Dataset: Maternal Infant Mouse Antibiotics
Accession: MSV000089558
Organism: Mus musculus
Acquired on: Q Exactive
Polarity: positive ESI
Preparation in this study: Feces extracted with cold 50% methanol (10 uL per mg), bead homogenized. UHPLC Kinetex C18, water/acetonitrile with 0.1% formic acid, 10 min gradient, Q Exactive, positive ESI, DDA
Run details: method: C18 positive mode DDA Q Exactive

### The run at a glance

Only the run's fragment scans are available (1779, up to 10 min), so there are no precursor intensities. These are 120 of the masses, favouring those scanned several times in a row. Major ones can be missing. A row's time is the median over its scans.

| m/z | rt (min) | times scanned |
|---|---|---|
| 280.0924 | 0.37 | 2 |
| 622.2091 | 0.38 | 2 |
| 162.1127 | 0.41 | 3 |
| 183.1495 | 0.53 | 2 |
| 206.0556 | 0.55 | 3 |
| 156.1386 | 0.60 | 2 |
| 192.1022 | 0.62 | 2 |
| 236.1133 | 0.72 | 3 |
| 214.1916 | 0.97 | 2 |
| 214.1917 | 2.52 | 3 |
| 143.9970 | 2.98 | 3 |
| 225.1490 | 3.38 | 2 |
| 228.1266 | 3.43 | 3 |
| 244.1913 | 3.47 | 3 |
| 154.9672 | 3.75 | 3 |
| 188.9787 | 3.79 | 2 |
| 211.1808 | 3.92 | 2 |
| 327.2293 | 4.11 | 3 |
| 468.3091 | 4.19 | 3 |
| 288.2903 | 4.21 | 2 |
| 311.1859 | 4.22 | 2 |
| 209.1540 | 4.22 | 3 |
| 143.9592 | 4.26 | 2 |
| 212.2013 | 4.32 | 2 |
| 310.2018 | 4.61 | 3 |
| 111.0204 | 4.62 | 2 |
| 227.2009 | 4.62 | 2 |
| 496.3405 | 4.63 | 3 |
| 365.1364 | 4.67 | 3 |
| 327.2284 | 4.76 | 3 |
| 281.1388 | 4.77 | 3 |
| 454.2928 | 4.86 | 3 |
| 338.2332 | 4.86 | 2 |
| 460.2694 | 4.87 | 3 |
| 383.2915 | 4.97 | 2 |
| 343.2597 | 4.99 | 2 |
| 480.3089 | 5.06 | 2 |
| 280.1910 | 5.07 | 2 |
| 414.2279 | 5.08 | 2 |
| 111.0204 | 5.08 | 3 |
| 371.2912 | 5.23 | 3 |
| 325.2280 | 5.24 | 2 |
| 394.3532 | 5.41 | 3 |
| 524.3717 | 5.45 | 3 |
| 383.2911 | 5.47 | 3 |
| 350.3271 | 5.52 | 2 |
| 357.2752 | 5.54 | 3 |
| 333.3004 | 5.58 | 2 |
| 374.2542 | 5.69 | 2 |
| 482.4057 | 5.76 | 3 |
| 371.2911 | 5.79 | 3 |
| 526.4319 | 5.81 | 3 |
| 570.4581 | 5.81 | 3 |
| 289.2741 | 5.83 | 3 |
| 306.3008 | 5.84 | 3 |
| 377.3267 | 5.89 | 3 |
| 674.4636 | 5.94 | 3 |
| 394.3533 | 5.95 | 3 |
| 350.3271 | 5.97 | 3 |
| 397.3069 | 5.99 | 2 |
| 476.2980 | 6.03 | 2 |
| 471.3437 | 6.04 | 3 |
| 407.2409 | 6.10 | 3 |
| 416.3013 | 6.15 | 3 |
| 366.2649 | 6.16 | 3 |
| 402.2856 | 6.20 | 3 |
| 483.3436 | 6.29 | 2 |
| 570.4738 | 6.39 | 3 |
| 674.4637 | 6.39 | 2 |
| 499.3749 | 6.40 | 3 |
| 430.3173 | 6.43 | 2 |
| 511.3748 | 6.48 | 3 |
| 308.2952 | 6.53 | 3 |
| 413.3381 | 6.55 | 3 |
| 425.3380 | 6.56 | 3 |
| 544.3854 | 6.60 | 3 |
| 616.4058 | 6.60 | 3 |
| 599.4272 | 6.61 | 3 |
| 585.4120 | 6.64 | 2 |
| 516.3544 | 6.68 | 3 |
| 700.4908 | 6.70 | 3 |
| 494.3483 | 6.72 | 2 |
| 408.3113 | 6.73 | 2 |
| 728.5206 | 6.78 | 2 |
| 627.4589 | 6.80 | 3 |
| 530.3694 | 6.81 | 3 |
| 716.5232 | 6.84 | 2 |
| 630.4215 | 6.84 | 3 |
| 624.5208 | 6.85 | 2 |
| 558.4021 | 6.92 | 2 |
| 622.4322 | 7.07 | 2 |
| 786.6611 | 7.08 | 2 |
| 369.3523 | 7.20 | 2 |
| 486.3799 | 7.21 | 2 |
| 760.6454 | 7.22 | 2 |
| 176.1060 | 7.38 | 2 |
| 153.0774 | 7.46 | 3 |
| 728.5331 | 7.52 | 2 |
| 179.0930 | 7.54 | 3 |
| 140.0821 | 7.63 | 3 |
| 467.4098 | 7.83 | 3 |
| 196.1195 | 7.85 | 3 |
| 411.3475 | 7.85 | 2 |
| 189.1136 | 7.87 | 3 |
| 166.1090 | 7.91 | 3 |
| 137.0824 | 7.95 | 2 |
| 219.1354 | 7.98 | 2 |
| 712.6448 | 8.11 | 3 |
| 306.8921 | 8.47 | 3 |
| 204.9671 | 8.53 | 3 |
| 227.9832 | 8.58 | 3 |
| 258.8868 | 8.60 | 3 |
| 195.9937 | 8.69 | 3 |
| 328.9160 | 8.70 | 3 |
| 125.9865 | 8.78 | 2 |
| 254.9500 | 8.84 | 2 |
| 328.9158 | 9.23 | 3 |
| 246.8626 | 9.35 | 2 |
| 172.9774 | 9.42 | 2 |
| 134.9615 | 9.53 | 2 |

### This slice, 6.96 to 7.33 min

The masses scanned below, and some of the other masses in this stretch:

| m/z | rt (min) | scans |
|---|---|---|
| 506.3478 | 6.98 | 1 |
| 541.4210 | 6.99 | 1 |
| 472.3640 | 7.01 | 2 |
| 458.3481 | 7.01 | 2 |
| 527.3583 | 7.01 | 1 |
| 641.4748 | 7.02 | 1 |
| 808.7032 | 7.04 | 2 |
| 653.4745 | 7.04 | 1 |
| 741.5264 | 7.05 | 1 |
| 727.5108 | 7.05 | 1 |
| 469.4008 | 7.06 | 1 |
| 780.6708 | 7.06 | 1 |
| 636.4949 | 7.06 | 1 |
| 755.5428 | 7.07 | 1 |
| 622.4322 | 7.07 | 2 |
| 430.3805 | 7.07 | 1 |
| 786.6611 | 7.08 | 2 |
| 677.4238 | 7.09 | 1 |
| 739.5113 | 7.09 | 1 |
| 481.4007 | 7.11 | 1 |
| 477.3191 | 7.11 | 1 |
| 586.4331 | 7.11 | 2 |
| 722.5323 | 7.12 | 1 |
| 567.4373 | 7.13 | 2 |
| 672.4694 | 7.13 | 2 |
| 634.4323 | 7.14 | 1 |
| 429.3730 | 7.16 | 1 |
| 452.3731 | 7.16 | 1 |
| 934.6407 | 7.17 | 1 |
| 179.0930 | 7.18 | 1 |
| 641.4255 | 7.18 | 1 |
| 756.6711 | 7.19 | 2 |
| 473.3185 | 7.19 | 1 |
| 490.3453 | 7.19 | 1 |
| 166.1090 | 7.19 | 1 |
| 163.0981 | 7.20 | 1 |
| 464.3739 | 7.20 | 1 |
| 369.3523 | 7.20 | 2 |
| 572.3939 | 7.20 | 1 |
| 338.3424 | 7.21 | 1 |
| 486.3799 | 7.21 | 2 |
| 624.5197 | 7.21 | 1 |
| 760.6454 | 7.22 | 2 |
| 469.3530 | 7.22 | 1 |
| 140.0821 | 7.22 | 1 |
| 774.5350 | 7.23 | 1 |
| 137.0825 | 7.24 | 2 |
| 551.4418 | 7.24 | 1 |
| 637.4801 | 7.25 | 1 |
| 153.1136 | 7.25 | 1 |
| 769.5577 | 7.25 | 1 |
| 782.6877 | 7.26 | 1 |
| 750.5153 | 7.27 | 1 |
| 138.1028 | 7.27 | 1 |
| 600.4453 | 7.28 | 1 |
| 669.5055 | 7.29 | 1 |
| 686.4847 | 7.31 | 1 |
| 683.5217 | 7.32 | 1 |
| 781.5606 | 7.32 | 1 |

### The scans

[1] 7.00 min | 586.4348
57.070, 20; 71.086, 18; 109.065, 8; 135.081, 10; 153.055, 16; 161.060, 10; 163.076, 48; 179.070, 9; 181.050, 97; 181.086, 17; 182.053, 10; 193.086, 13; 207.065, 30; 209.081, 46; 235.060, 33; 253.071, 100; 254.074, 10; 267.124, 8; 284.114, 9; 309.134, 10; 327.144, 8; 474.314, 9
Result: Ion C32H60NO8+, likely [M+NH4]+ of C32H56O8; structure open. Confidence 0.77.
Peaks: 57.070: C4H9+ | 71.086: C5H11+ | 109.065: C7H9O+ | 135.081: C9H11O+ | 153.055: C8H9O3+ | 161.060: C10H9O2+ | 163.076: C10H11O2+ | 179.070: C10H11O3+ | 181.050: C9H9O4+ | 181.086: C10H13O3+ | 193.086: C11H13O3+ | 207.065: C11H11O4+ | 209.081: C11H13O4+ | 235.060: C12H11O5+ | 253.071: C12H13O6+ | 267.124: C14H19O5+ | 284.114: C13H18NO6+ | 309.134: C16H21O6+

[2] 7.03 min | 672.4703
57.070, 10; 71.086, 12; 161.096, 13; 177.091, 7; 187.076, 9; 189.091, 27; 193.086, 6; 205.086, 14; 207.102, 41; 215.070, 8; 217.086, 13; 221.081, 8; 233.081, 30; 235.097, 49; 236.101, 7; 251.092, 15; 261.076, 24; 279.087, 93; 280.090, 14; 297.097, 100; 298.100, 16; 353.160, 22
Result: Fragments with one fitting formula: 71.086 C5H11+, 57.070 C4H9+.

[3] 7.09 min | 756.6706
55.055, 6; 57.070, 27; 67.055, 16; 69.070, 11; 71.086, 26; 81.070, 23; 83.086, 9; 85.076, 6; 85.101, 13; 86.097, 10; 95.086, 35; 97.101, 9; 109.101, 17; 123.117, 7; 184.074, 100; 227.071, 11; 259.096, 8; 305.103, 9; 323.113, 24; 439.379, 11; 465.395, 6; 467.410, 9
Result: Fragments with one fitting formula: 123.117 C9H15+, 109.101 C8H13+, 97.101 C7H13+, 95.086 C7H11+, 86.097 C5H12N+, 85.101 C6H13+, 85.076 C4H9N2+, 83.086 C6H11+, 81.070 C6H9+, 71.086 C5H11+, 69.070 C5H9+, 67.055 C5H7+, 57.070 C4H9+, 55.055 C4H7+.

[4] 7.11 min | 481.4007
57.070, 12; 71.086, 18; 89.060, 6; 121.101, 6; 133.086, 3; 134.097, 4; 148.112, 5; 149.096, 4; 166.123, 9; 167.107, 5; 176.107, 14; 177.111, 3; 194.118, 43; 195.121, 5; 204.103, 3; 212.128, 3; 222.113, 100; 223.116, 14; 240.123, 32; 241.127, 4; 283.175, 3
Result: Ion C28H53N2O4+, likely [M+NH4]+ of C28H49NO4; structure open. Confidence 0.80.
Peaks: 57.070: C4H9+ | 71.086: C5H11+ | 121.101: C9H13+ | 134.097: C9H12N+ | 148.112: C10H14N+ | 149.096: C10H13O+ | 166.123: C10H16NO+ | 167.107: C10H15O2+ | 176.107: C11H14NO+ | 194.118: C11H16NO2+ | 222.113: C12H16NO3+ | 240.123: C12H18NO4+

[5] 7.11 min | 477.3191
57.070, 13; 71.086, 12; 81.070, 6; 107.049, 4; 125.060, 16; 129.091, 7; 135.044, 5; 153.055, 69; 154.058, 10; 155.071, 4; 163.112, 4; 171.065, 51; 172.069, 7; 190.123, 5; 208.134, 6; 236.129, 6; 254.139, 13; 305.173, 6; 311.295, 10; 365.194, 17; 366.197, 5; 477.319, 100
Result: Best ion formula, uncertain: C26H46NaO6+. Confidence 0.69.
Peaks: 57.070: C4H9+ | 71.086: C5H11+ | 81.070: C6H9+ | 107.049: C7H7O+ | 125.060: C7H9O2+ | 129.091: C7H13O2+ | 135.044: C8H7O2+ | 153.055: C8H9O3+ | 155.071: C8H11O3+ | 163.112: C11H15O+ | 171.065: C8H11O4+ | 305.173: C16H26NaO4+ | 311.295: C20H39O2+ | 365.194: C18H30NaO6+ | 477.319: precursor

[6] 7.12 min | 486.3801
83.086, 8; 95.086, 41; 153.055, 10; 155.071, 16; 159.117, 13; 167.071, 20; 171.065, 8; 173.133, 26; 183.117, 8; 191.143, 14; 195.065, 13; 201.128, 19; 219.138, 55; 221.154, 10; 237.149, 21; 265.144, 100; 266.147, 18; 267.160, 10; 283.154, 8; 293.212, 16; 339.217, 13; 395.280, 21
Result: Ion C27H52NO6+, likely [M+NH4]+ of C27H48O6; structure open. Confidence 0.87. Likely class: Fatty Acyls.
Peaks: 83.086: C6H11+ | 95.086: C7H11+ | 153.055: C8H9O3+ | 155.071: C8H11O3+ | 159.117: C12H15+ | 167.071: C9H11O3+ | 171.065: C8H11O4+ | 173.133: C13H17+ | 183.117: C14H15+ | 191.143: C13H19O+ | 195.065: C10H11O4+ | 201.128: C14H17O+ | 219.138: C14H19O2+ | 221.154: C14H21O2+ | 237.149: C14H21O3+ | 265.144: C15H21O4+ | 267.160: C15H23O4+

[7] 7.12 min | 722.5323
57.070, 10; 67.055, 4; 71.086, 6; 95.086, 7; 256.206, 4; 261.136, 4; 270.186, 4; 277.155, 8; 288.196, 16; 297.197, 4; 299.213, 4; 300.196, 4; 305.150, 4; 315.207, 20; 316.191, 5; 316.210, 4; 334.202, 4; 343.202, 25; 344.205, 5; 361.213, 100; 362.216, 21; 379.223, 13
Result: Fragments with one fitting formula: 95.086 C7H11+, 71.086 C5H11+, 57.070 C4H9+.

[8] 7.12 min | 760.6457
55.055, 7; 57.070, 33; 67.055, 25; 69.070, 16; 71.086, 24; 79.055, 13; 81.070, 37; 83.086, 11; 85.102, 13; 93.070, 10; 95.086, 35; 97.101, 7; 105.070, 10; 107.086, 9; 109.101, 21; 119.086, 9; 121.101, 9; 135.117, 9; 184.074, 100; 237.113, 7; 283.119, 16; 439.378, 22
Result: Fragments with one fitting formula: 135.117 C10H15+, 121.101 C9H13+, 119.086 C9H11+, 109.101 C8H13+, 107.086 C8H11+, 105.070 C8H9+, 97.101 C7H13+, 95.086 C7H11+, 93.070 C7H9+, 85.102 C6H13+, 83.086 C6H11+, 81.070 C6H9+, 79.055 C6H7+, 71.086 C5H11+, 69.070 C5H9+, 67.055 C5H7+, 57.070 C4H9+, 55.055 C4H7+.

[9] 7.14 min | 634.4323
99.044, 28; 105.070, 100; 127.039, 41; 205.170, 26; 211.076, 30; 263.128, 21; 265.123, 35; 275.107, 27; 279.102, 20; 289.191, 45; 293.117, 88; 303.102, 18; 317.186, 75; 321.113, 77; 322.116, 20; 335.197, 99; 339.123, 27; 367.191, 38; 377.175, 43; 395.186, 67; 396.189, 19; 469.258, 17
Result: Fragments with one fitting formula: 127.039 C6H7O3+, 105.070 C8H9+, 99.044 C5H7O2+.

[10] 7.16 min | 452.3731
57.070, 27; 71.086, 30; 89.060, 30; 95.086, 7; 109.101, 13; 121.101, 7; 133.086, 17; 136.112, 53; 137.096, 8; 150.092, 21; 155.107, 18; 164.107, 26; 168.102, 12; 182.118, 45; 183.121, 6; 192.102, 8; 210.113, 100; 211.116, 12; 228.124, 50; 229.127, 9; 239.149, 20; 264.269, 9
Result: Best ion formula, uncertain: C27H50NO4+. Confidence 0.76. Likely class: Fatty Acyls.
Peaks: 57.070: C4H9+ | 71.086: C5H11+ | 95.086: C7H11+ | 109.101: C8H13+ | 121.101: C9H13+ | 136.112: C9H14N+ | 137.096: C9H13O+ | 150.092: C9H12NO+ | 155.107: C9H15O2+ | 164.107: C10H14NO+ | 168.102: C9H14NO2+ | 182.118: C10H16NO2+ | 192.102: C11H14NO2+ | 210.113: C11H16NO3+ | 228.124: C11H18NO4+ | 264.269: C18H34N+

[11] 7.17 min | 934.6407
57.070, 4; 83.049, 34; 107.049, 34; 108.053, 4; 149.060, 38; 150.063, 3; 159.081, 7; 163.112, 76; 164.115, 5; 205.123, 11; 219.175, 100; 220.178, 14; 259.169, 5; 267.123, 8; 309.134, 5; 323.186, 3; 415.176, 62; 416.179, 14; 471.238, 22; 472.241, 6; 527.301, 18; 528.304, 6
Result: [M+NH4]+ of C56H84O10; best candidate, uncertain: CC(C)(C)c1cc(CCC(=O)OCC(CO)(COC(=O)CCc2cc(C(C)(C)C)c(O)c(C(C)(C)C)c2)COC(=O)CCc2cc(C(C)(C)C)c(O)c(C(C)(C)C)c2)cc(C(C)(C)C)c1O. Confidence 0.68. Likely class: Benzene and substituted derivatives.
Candidates for C56H84O10 [M+NH4]+, with the chance of each: CC(C)(C)c1cc(CCC(=O)OCC(CO)(COC(=O)CCc2cc(C(C)(C)C)c(O)c(C(C)(C)C)c2)COC(=O)CCc2cc(C(C)(C)C)c(O)c(C(C)(C)C)c2)cc(C(C)(C)C)c1O (68%) | something else (32%)
Peaks: 83.049: C5H7O+ | 107.049: C7H7O+ | 149.060: C9H9O2+ | 159.081: C11H11O+ | 163.112: C11H15O+ | 205.123: C13H17O2+ | 219.175: C15H23O+ | 259.169: C17H23O2+ | 267.123: C14H19O5+ | 309.134: C16H21O6+ | 415.176: C23H27O7+ | 471.238: C27H35O7+ | 527.301: C31H43O7+

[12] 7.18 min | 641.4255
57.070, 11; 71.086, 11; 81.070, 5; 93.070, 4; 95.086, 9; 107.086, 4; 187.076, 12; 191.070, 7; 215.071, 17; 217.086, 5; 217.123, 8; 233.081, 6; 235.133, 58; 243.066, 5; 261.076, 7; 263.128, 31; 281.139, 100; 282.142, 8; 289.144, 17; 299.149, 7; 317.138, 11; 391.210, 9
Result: Formula candidates: C35H61O10+, score 0.39. Fragments with one fitting formula: 95.086 C7H11+, 81.070 C6H9+, 71.086 C5H11+, 57.070 C4H9+.

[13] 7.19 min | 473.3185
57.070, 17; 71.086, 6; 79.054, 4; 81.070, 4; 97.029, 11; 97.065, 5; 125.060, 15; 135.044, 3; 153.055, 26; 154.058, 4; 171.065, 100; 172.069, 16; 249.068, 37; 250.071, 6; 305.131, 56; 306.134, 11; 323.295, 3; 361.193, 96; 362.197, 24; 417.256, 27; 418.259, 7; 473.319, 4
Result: Best ion formula, uncertain: C29H46O3P+. Confidence 0.57.
Candidates for C29H45O3P [M+H]+, with the chance of each: CC(C)(C)c1ccc(OP(C)(=O)Oc2ccc(C(C)(C)C)cc2C(C)(C)C)c(C(C)(C)C)c1 (15%) | bis(2,4-ditert-butylphenyl) methyl phosphite, COP(Oc1ccc(C(C)(C)C)cc1C(C)(C)C)Oc1ccc(C(C)(C)C)cc1C(C)(C)C (14%) | Cc1cc(C(C)(C)C)c(OP(O)Oc2ccc(C(C)(C)C)cc2C(C)(C)C)c(C(C)(C)C)c1 (5%) | something else (66%)
Peaks: 57.070: C4H9+ | 71.086: C5H11+ | 249.068: C13H14O3P+ | 305.131: C17H22O3P+ | 361.193: C21H30O3P+ | 417.256: C25H38O3P+ | 473.319: precursor

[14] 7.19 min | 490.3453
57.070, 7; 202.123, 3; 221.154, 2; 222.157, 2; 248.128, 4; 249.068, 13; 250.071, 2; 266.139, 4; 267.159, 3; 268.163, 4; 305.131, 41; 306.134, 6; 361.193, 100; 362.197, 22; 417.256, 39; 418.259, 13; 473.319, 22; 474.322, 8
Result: Best ion formula, uncertain: C29H49NO3P+. Confidence 0.71. Likely class: Benzene and substituted derivatives. This scan alone may not settle the call.
Candidates for C29H45O3P [M+NH4]+, with the chance of each: bis(2,4-ditert-butylphenyl) methyl phosphite, COP(Oc1ccc(C(C)(C)C)cc1C(C)(C)C)Oc1ccc(C(C)(C)C)cc1C(C)(C)C (25%) | CC(C)(C)c1ccc(OP(C)(=O)Oc2ccc(C(C)(C)C)cc2C(C)(C)C)c(C(C)(C)C)c1 (7%) | something else (68%)
Peaks: 57.070: C4H9+ | 249.068: C13H14O3P+ | 305.131: C17H22O3P+ | 361.193: C21H30O3P+ | 417.256: C25H38O3P+ | 473.319: C29H46O3P+

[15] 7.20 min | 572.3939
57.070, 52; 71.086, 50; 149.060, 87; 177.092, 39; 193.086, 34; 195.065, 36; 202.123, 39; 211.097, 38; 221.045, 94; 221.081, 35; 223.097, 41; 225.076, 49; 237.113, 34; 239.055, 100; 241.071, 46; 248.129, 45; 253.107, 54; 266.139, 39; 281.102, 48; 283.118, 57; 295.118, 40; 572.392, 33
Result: Best ion formula, uncertain: C34H54NO6+. This scan alone may not settle the call. Confidence 0.54.
Peaks: 57.070: C4H9+ | 71.086: C5H11+ | 149.060: C9H9O2+ | 177.092: C11H13O2+ | 193.086: C11H13O3+ | 195.065: C10H11O4+ | 202.123: C13H16NO+ | 211.097: C11H15O4+ | 221.045: C11H9O5+ | 221.081: C12H13O4+ | 223.097: C12H15O4+ | 225.076: C11H13O5+ | 237.113: C13H17O4+ | 239.055: C11H11O6+ | 241.071: C11H13O6+ | 248.129: C14H18NO3+ | 253.107: C13H17O5+ | 266.139: C14H20NO4+ | 281.102: C14H17O6+ | 283.118: C14H19O6+ | 295.118: C15H19O6+ | 572.392: precursor

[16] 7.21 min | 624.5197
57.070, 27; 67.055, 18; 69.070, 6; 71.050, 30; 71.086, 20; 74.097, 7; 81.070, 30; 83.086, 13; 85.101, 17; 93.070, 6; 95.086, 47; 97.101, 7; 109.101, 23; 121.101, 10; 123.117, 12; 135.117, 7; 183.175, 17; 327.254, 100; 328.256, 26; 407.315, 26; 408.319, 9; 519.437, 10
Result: Best ion formula, uncertain: C37H70NO6+.
Peaks: 57.070: C4H9+ | 67.055: C5H7+ | 69.070: C5H9+ | 71.050: C4H7O+ | 71.086: C5H11+ | 81.070: C6H9+ | 83.086: C6H11+ | 85.101: C6H13+ | 93.070: C7H9+ | 95.086: C7H11+ | 97.101: C7H13+ | 109.101: C8H13+ | 121.101: C9H13+ | 123.117: C9H15+ | 135.117: C10H15+ | 183.175: C12H23O+ | 327.254: C19H35O4+ | 407.315: C25H43O4+

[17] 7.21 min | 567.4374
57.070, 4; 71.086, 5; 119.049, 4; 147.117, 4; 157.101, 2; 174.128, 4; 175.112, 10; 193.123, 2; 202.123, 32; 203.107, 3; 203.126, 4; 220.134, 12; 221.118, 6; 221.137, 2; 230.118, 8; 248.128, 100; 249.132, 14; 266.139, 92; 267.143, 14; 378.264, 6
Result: Best ion formula, uncertain: C32H59N2O6+. Confidence 0.66.
Peaks: 57.070: C4H9+ | 71.086: C5H11+ | 147.117: C11H15+ | 174.128: C12H16N+ | 175.112: C12H15O+ | 202.123: C13H16NO+ | 220.134: C13H18NO2+ | 221.118: C13H17O3+ | 230.118: C14H16NO2+ | 248.128: C14H18NO3+ | 266.139: C14H20NO4+ | 378.264: C22H36NO4+

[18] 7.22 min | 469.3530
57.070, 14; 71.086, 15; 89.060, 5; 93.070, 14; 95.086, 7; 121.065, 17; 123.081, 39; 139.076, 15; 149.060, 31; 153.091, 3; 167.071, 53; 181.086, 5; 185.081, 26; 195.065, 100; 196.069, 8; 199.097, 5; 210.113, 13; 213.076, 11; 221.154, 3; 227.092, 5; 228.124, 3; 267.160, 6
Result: Elutes with scan 6, and together they fit one molecule, C27H48O6, as [M+NH4]+ there and [M+H]+ here. That would make the ion C27H49O6+.
Peaks: 57.070: C4H9+ | 71.086: C5H11+ | 93.070: C7H9+ | 95.086: C7H11+ | 121.065: C8H9O+ | 123.081: C8H11O+ | 139.076: C8H11O2+ | 149.060: C9H9O2+ | 167.071: C9H11O3+ | 181.086: C10H13O3+ | 185.081: C9H13O4+ | 195.065: C10H11O4+ | 199.097: C10H15O4+ | 213.076: C10H13O5+ | 227.092: C11H15O5+ | 267.160: C15H23O4+

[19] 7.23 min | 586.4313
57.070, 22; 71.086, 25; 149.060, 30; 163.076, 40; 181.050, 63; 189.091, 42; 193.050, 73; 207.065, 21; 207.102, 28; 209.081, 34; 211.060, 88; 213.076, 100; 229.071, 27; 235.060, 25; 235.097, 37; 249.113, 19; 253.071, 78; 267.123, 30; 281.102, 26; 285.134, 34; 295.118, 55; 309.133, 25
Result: Ion C32H60NO8+, likely [M+NH4]+ of C32H56O8; structure open. This scan alone may not settle the call. Confidence 0.72.
Peaks: 57.070: C4H9+ | 71.086: C5H11+ | 149.060: C9H9O2+ | 163.076: C10H11O2+ | 181.050: C9H9O4+ | 189.091: C12H13O2+ | 193.050: C10H9O4+ | 207.065: C11H11O4+ | 207.102: C12H15O3+ | 209.081: C11H13O4+ | 211.060: C10H11O5+ | 213.076: C10H13O5+ | 229.071: C10H13O6+ | 235.060: C12H11O5+ | 235.097: C13H15O4+ | 249.113: C14H17O4+ | 253.071: C12H13O6+ | 267.123: C14H19O5+ | 281.102: C14H17O6+ | 285.134: C14H21O6+ | 295.118: C15H19O6+ | 309.133: C16H21O6+

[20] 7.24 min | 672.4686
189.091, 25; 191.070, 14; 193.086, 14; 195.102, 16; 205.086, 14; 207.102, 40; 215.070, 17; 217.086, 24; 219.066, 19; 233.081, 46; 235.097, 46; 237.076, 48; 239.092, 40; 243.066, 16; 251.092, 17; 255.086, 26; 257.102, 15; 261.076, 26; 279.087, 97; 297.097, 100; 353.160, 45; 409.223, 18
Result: Unknown.

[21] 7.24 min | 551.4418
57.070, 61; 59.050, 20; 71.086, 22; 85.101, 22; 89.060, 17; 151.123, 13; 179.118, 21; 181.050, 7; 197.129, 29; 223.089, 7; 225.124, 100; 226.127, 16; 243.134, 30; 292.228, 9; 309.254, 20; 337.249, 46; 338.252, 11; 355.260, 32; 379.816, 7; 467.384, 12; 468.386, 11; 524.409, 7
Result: Best ion formula, uncertain: C32H59N2O5+. Confidence 0.63.
Peaks: 57.070: C4H9+ | 59.050: C3H7O+ | 71.086: C5H11+ | 85.101: C6H13+ | 151.123: C9H15N2+ | 179.118: C10H15N2O+ | 181.050: C9H9O4+ | 197.129: C10H17N2O2+ | 225.124: C11H17N2O3+ | 243.134: C11H19N2O4+ | 292.228: C18H30NO2+ | 309.254: C18H33N2O2+ | 337.249: C19H33N2O3+ | 355.260: C19H35N2O4+ | 467.384: C27H51N2O4+

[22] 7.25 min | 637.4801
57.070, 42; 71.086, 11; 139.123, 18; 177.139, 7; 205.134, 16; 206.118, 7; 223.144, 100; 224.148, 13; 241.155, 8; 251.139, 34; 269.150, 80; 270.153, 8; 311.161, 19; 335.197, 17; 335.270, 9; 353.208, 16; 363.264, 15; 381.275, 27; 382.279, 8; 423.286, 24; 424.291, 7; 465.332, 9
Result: Best ion formula, uncertain: C36H65N2O7+. Confidence 0.50.
Peaks: 57.070: C4H9+ | 71.086: C5H11+ | 139.123: C8H15N2+ | 177.139: C11H17N2+ | 205.134: C12H17N2O+ | 206.118: C12H16NO2+ | 223.144: C12H19N2O2+ | 241.155: C12H21N2O3+ | 251.139: C13H19N2O3+ | 269.150: C13H21N2O4+ | 311.161: C15H23N2O5+ | 335.197: C18H27N2O4+ | 335.270: C20H35N2O2+ | 353.208: C18H29N2O5+ | 363.264: C21H35N2O3+ | 381.275: C21H37N2O4+ | 423.286: C23H39N2O5+ | 465.332: C26H45N2O5+

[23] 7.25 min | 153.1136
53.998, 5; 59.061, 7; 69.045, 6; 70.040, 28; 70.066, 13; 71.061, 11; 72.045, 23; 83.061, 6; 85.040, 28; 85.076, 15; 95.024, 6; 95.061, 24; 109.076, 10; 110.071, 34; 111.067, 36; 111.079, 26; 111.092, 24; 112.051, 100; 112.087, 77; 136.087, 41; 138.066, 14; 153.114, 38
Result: The ion is C7H13N4+. Confidence 0.99.
Peaks: 59.061: C2H7N2+ | 69.045: C3H5N2+ | 70.066: C4H8N+ | 71.061: C3H7N2+ | 83.061: C4H7N2+ | 85.076: C4H9N2+ | 95.061: C5H7N2+ | 109.076: C6H9N2+ | 110.071: C5H8N3+ | 111.067: C4H7N4+ | 111.092: C6H11N2+ | 112.087: C5H10N3+ | 136.087: C7H10N3+ | 153.114: precursor

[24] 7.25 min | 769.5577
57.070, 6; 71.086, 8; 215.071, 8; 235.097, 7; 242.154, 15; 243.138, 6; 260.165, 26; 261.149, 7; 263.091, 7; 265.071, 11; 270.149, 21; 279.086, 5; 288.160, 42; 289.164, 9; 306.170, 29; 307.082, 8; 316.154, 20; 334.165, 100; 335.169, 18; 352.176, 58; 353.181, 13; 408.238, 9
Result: Fragments with one fitting formula: 71.086 C5H11+, 57.070 C4H9+.

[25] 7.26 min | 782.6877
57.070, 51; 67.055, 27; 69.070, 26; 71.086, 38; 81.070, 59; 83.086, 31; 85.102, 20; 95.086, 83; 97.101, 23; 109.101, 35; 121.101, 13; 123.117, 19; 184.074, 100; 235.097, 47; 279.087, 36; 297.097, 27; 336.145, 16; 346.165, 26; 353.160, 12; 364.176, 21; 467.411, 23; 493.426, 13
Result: Fragments with one fitting formula: 123.117 C9H15+, 121.101 C9H13+, 109.101 C8H13+, 97.101 C7H13+, 95.086 C7H11+, 85.102 C6H13+, 83.086 C6H11+, 81.070 C6H9+, 71.086 C5H11+, 69.070 C5H9+, 67.055 C5H7+, 57.070 C4H9+.

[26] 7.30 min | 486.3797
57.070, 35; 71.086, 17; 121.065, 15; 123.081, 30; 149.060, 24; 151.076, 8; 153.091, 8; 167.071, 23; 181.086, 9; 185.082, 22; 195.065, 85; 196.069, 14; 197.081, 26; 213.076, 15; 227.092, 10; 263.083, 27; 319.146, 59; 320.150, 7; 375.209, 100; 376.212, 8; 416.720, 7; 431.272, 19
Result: Ion C27H52NO6+, likely [M+NH4]+ of C27H48O6; structure open. This scan alone may not settle the call. Confidence 0.75.
Peaks: 57.070: C4H9+ | 71.086: C5H11+ | 121.065: C8H9O+ | 123.081: C8H11O+ | 149.060: C9H9O2+ | 151.076: C9H11O2+ | 153.091: C9H13O2+ | 167.071: C9H11O3+ | 181.086: C10H13O3+ | 185.082: C9H13O4+ | 195.065: C10H11O4+ | 197.081: C10H13O4+ | 213.076: C10H13O5+ | 227.092: C11H15O5+

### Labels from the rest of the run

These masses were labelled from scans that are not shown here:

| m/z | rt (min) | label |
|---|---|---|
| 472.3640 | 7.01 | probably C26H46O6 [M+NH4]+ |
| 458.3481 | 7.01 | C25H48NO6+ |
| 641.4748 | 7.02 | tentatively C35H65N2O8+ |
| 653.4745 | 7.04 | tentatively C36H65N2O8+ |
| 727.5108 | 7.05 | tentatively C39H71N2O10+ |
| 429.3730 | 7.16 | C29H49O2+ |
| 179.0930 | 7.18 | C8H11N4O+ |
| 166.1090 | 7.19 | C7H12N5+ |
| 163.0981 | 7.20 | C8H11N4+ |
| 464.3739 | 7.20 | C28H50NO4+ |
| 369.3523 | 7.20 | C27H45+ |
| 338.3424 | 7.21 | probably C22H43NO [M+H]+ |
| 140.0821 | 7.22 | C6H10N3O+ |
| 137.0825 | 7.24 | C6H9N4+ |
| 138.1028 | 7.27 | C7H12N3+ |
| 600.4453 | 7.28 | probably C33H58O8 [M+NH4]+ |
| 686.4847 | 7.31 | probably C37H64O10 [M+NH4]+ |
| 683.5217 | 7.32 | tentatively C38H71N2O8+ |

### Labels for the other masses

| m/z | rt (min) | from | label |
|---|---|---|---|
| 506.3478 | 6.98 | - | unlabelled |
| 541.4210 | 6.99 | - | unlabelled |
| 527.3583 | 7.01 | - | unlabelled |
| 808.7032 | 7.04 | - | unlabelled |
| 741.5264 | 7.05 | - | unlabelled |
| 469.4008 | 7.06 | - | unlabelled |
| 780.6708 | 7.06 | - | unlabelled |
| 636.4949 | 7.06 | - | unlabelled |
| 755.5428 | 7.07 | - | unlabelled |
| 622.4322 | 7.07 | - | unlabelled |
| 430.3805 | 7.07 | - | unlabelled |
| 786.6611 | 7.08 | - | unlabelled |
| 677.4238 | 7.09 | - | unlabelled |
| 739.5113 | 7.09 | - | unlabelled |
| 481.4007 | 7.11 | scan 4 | probably C28H49NO4 [M+NH4]+ |
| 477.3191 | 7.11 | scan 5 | tentatively C26H46NaO6+ |
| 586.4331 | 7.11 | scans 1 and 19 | probably C32H56O8 [M+NH4]+ |
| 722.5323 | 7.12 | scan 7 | unlabelled |
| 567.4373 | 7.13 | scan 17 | tentatively C32H59N2O6+ |
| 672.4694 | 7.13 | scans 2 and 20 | unlabelled |
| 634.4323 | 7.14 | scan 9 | unlabelled |
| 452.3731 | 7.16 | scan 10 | tentatively C27H50NO4+ |
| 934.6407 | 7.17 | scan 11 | tentatively CC(C)(C)c1cc(CCC(=O)OCC(CO)(COC(=O)CCc2cc(C(C)(C)C)c(O)c(C(C)(C)C)c2)COC(=O)CCc2cc(C(C)(C)C)c(O)c(C(C)(C)C)c2)cc(C(C)(C)C)c1O, C56H84O10 [M+NH4]+, usually a lab contaminant |
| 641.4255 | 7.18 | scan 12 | unlabelled |
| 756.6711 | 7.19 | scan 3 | unlabelled |
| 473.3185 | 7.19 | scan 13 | tentatively C29H46O3P+ |
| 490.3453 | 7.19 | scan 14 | tentatively C29H49NO3P+ |
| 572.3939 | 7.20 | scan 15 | tentatively C34H54NO6+ |
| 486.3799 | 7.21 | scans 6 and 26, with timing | probably [M+NH4]+ of the molecule that gives 469.3530 (C27H48O6) |
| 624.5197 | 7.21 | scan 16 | tentatively C37H70NO6+ |
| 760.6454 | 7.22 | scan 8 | unlabelled |
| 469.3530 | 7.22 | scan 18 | probably C27H48O6 [M+H]+ |
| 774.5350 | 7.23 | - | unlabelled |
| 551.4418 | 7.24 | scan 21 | tentatively C32H59N2O5+ |
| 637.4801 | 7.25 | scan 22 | tentatively C36H65N2O7+ |
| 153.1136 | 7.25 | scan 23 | C7H13N4+ |
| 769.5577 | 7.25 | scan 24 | unlabelled |
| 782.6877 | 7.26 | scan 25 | unlabelled |
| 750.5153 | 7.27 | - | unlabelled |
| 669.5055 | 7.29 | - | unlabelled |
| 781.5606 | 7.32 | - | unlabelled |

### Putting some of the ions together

- At 7.22 min, 2 masses probably come from one molecule, C27H48O6: 469.3530 [M+H]+ and 486.3799 [M+NH4]+.